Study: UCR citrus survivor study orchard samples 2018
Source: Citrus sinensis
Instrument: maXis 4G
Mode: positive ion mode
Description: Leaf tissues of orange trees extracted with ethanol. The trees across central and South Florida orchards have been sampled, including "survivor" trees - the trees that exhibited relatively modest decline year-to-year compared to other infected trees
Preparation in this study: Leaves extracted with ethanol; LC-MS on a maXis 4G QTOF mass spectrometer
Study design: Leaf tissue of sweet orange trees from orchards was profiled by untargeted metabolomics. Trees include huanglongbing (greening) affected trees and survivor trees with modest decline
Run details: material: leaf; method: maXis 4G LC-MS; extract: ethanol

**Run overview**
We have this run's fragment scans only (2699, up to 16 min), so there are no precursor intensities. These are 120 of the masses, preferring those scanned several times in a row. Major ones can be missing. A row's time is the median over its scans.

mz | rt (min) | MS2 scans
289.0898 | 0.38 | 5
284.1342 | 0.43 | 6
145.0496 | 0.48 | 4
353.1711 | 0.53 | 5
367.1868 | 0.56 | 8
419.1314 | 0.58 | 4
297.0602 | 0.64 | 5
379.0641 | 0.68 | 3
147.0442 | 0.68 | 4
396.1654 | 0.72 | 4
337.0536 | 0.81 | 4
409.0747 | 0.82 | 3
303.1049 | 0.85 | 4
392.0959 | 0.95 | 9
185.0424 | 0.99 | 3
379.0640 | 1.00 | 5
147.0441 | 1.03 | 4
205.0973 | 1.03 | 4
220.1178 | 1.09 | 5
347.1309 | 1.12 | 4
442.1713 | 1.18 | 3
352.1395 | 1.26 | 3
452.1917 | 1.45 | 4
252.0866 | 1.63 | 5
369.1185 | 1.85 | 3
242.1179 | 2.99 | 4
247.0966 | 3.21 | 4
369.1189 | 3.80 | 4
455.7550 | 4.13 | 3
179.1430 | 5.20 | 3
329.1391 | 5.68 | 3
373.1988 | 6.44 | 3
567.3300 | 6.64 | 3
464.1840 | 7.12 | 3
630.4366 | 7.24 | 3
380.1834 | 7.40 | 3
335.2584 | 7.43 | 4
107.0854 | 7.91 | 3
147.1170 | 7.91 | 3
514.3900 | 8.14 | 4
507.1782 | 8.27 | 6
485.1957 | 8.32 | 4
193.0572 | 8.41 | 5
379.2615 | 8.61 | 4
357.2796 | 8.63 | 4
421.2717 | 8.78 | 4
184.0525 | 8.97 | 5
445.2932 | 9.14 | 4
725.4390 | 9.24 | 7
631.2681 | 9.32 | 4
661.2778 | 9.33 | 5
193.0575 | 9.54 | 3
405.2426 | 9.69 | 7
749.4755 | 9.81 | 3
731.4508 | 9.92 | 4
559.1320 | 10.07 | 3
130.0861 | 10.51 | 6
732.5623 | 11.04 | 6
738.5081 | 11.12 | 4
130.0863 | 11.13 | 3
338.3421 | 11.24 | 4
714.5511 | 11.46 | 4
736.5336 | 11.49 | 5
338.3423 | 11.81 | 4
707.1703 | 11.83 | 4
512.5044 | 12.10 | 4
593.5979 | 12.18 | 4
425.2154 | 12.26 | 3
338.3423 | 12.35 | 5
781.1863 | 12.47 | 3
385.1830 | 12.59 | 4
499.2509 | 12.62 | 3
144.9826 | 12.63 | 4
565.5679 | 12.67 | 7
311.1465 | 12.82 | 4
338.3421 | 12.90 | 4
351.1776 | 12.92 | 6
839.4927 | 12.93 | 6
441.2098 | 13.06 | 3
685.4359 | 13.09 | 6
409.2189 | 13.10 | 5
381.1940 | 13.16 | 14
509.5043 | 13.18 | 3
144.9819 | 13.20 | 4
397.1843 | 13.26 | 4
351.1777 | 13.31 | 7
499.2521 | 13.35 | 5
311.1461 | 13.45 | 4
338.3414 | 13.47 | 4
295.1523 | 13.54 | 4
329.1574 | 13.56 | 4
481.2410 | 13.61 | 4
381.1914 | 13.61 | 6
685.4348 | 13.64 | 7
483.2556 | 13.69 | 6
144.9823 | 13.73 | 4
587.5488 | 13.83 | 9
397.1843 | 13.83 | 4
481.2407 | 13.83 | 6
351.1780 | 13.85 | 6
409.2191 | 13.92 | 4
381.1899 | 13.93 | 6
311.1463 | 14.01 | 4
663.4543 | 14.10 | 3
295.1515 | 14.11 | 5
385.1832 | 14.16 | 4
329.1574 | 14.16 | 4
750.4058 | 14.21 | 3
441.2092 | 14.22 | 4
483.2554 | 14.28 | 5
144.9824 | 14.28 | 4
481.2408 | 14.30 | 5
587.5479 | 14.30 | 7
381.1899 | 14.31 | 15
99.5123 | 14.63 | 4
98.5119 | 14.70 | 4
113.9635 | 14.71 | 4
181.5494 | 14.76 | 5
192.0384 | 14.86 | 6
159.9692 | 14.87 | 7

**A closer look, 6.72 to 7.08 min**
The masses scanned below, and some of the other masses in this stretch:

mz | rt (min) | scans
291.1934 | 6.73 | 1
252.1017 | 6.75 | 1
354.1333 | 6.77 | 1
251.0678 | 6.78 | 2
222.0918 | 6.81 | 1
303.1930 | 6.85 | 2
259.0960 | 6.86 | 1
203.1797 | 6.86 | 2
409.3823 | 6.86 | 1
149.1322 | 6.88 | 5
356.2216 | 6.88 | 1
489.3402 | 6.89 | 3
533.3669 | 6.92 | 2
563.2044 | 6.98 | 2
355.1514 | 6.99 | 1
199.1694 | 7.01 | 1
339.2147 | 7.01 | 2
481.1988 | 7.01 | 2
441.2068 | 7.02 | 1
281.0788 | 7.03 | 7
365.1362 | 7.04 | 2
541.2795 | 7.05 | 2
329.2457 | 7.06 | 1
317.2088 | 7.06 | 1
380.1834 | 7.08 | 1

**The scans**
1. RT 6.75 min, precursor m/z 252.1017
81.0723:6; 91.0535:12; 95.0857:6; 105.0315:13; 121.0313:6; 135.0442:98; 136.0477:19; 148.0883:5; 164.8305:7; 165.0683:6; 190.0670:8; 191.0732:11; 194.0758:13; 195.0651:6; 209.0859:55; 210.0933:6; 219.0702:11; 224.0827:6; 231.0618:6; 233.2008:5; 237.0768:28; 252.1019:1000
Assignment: Fragments with one fitting formula: 95.0857 C7H11+, 91.0535 C7H7+. No formula scored well. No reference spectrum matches.

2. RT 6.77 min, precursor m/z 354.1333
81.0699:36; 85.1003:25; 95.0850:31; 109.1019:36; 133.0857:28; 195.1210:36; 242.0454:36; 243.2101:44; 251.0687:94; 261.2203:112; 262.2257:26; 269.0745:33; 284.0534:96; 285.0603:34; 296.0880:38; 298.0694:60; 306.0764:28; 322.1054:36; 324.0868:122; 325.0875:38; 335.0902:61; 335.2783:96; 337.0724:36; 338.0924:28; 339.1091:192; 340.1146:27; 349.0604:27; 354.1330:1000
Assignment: The ion is C20H20NO5+. A better scan would help confirm this.

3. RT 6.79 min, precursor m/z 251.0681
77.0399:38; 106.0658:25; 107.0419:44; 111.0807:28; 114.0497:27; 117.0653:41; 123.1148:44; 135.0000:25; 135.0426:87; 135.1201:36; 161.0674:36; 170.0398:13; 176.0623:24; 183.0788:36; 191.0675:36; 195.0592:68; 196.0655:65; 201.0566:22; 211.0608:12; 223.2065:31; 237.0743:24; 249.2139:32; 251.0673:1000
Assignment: Fragments with one fitting formula: 117.0653 C4H9N2O2+, 111.0807 C7H11O+, 106.0658 C7H8N+. No formula scored well. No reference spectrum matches.

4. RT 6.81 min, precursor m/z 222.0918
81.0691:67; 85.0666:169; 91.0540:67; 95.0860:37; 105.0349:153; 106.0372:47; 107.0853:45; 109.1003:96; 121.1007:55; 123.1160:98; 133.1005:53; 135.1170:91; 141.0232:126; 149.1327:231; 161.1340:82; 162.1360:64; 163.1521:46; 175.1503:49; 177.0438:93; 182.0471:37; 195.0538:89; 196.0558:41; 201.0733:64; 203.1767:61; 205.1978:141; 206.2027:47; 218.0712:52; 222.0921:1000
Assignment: Tentative composition C15H12NO+. A better scan would help confirm this.

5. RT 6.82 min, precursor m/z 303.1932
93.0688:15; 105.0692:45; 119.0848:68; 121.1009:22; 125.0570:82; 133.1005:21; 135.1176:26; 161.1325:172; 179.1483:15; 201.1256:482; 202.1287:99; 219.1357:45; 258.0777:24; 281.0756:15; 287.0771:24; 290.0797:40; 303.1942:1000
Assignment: Ion C17H28NaO3+, likely [M+Na]+ of C17H28O3; structure open. Confidence 0.96.
Annotated peaks: m/z 303.1942 precursor; m/z 219.1357 C12H20NaO2+ (C5H8O lost); m/z 201.1256 C12H18NaO+; m/z 161.1325 C12H17+; m/z 135.1176 C10H15+; m/z 133.1005 C10H13+; m/z 125.0570 C5H10NaO2+; m/z 121.1009 C9H13+; m/z 119.0848 C9H11+; m/z 105.0692 C8H9+

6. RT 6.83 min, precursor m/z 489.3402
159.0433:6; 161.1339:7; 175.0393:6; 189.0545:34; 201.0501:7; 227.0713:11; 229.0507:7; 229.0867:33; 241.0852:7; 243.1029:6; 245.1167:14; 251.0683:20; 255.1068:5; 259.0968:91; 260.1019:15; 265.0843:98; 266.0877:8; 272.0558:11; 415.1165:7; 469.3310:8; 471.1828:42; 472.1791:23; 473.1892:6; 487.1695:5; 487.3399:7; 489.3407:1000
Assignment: Tentative composition C24H50NaO8+. Another ion of the same compound would help confirm this.

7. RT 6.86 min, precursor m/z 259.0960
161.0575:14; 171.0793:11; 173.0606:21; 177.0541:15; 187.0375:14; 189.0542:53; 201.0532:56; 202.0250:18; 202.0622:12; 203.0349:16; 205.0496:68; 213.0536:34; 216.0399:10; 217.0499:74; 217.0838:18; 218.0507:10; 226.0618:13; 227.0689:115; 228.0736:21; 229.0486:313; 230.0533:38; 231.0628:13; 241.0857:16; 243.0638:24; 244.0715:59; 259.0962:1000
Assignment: Mass differences fit CH4O to 227.0689, C3H6 to 217.0499, C2H6O to 213.0536. Ranked ion formulas (unconfirmed): C10H16ClN4O2+, score 0.15. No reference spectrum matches.

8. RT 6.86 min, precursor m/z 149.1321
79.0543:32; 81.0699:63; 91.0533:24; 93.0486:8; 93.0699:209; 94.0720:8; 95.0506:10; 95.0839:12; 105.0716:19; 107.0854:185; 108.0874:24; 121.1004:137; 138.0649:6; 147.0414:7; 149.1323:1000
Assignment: The ion is C11H17+. A better scan would help confirm this. Confidence 0.95.
Annotated peaks: m/z 149.1323 precursor; m/z 121.1004 C9H13+ (C2H4 lost); m/z 107.0854 C8H11+ (C3H6 lost); m/z 93.0699 C7H9+ (C4H8 lost); m/z 91.0533 C7H7+ (C4H10 lost); m/z 81.0699 C6H9+ (C5H8 lost); m/z 79.0543 C6H7+ (C5H10 lost)

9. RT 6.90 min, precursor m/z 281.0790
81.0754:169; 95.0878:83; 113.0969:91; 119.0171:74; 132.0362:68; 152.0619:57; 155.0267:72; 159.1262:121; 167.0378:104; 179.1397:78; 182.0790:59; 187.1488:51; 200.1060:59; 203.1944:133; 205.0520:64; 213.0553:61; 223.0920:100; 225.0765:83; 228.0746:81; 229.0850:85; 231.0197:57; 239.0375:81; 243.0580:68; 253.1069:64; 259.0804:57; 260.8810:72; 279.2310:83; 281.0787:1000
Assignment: Tentative composition C15H14NaO4+. A better scan would help confirm this.

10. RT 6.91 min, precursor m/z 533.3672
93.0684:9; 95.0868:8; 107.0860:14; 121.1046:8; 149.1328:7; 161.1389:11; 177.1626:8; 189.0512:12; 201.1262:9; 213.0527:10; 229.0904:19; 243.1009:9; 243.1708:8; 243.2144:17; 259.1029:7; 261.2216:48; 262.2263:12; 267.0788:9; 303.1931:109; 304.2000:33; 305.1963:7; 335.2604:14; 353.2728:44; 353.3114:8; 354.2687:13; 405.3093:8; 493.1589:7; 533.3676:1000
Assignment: Tentative composition C26H54NaO9+. Another ion of the same compound would help confirm this.

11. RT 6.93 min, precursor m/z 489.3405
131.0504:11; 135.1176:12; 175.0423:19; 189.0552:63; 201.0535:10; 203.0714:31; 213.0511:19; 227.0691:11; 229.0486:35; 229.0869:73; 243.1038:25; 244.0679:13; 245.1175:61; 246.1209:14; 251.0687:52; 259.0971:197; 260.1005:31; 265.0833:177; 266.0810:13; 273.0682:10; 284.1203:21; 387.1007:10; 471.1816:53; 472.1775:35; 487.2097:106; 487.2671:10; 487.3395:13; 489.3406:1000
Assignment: Tentative composition C24H50NaO8+. Another ion of the same compound would help confirm this.

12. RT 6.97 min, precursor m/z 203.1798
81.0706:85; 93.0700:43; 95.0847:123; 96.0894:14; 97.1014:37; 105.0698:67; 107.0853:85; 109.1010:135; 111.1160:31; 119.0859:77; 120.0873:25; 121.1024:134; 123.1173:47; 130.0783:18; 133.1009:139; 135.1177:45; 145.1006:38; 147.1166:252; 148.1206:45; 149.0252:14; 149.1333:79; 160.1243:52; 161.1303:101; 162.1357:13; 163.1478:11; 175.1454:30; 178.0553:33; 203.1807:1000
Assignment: The ion is C15H23+. Confidence 1.00.
Annotated peaks: m/z 203.1807 precursor; m/z 163.1478 C12H19+ (C3H4 lost); m/z 160.1243 C12H16+•; m/z 149.1333 C11H17+ (C4H6 lost); m/z 147.1166 C11H15+ (C4H8 lost); m/z 145.1006 C11H13+ (C4H10 lost); m/z 135.1177 C10H15+ (C5H8 lost); m/z 133.1009 C10H13+ (C5H10 lost); m/z 123.1173 C9H15+ (C6H8 lost); m/z 119.0859 C9H11+ (C6H12 lost); m/z 111.1160 C8H15+ (C7H8 lost); m/z 109.1010 C8H13+ (C7H10 lost); m/z 107.0853 C8H11+ (C7H12 lost); m/z 105.0698 C8H9+ (C7H14 lost); m/z 97.1014 C7H13+; m/z 95.0847 C7H11+; m/z 93.0700 C7H9+; m/z 81.0706 C6H9+

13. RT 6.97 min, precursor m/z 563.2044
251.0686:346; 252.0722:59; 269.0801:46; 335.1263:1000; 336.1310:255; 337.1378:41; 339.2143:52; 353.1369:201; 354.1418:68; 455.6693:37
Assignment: Ion C33H32NaO7+, likely [M+Na]+ of C33H32O7; structure open. Confidence 0.83.
Annotated peaks: m/z 269.0801 C16H13O4+; m/z 251.0686 C14H12NaO3+

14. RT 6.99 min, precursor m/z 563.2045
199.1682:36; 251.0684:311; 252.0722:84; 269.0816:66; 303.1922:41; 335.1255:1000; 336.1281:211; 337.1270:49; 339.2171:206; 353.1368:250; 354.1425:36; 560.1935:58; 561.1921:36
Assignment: Ion C33H32NaO7+, likely [M+Na]+ of C33H32O7; structure open. Confidence 0.81.
Annotated peaks: m/z 335.1255 C19H20NaO4+; m/z 269.0816 C16H13O4+; m/z 251.0684 C14H12NaO3+

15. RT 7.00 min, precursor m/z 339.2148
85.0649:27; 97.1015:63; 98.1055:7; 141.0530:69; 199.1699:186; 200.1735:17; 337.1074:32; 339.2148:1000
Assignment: Fragments with one fitting formula: 97.1015 C7H13+, 85.0649 C5H9O+. No formula scored well. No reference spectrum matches.

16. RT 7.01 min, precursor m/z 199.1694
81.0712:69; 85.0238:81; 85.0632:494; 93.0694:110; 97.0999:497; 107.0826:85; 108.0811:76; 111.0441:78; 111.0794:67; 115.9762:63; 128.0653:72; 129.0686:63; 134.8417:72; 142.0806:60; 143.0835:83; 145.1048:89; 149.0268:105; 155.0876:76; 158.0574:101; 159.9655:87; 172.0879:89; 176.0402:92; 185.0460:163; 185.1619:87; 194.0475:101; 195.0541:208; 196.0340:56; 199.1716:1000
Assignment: No formula scored well. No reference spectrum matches.

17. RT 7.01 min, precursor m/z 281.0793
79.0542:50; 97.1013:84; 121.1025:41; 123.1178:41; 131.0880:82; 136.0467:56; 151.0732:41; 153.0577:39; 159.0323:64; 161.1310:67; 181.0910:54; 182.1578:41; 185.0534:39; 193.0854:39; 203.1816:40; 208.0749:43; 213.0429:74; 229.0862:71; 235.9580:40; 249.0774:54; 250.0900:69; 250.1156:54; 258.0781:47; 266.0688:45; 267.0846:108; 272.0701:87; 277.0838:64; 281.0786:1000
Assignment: Tentative composition C15H14NaO4+. A better scan would help confirm this.

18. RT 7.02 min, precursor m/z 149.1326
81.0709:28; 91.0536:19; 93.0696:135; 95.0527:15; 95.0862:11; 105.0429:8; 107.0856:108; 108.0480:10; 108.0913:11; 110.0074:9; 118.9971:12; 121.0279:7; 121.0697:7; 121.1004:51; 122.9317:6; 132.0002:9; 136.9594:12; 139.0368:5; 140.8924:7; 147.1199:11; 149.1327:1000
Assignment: The ion is C11H17+. A better scan would help confirm this. Confidence 0.98.
Annotated peaks: m/z 149.1327 precursor; m/z 121.1004 C9H13+ (C2H4 lost); m/z 107.0856 C8H11+ (C3H6 lost); m/z 95.0862 C7H11+ (C4H6 lost); m/z 93.0696 C7H9+ (C4H8 lost); m/z 91.0536 C7H7+ (C4H10 lost); m/z 81.0709 C6H9+ (C5H8 lost)

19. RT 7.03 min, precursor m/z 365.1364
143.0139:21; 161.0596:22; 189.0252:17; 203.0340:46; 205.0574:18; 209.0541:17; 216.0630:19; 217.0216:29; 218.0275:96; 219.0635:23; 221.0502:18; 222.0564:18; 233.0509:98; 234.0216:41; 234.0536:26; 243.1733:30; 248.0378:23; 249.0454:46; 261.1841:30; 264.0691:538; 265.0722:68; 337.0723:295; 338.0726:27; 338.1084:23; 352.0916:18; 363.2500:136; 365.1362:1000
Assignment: The ion is C20H22NaO5+. Another ion of the same compound would help confirm this.

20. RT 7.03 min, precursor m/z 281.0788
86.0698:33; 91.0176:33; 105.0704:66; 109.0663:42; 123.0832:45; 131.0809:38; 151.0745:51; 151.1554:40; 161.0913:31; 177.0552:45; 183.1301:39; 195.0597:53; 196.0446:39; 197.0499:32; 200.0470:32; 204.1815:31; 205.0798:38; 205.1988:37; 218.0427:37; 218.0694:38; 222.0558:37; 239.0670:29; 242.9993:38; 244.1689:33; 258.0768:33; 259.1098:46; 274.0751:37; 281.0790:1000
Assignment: Tentative composition C15H14NaO4+. A better scan would help confirm this.

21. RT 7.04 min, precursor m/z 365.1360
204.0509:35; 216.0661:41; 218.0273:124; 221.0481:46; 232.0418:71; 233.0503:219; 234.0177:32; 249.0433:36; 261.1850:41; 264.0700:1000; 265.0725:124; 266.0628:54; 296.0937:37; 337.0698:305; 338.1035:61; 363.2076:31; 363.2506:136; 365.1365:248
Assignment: The ion is C20H22NaO5+. Another ion of the same compound would help confirm this. Much of the strong signal is not assigned to this ion.

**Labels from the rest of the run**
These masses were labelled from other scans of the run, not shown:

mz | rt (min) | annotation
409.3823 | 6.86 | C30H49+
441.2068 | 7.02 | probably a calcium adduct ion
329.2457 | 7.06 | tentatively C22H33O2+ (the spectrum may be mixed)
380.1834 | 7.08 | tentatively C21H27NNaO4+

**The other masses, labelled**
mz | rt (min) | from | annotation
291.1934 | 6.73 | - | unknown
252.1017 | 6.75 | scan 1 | unknown
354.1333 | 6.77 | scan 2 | probably C20H20NO5+
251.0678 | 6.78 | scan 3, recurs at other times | unknown (perhaps background, or a peak's tail)
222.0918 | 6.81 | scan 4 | tentatively C15H12NO+
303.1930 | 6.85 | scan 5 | probably C17H28O3 [M+Na]+
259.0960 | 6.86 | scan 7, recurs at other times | unknown (perhaps background, or a peak's tail)
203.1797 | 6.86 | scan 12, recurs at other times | C15H23+ (perhaps background, or a peak's tail)
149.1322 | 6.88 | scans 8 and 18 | probably C11H17+
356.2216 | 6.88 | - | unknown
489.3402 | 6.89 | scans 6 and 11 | tentatively C24H50NaO8+
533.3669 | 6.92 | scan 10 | tentatively C26H54NaO9+
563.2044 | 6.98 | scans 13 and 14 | probably C33H32O7 [M+Na]+
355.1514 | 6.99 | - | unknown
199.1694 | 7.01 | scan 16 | unknown
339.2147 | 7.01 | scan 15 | unknown
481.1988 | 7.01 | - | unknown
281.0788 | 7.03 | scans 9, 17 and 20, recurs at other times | tentatively C15H14NaO4+ (perhaps background, or a peak's tail)
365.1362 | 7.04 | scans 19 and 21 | probably C20H22NaO5+
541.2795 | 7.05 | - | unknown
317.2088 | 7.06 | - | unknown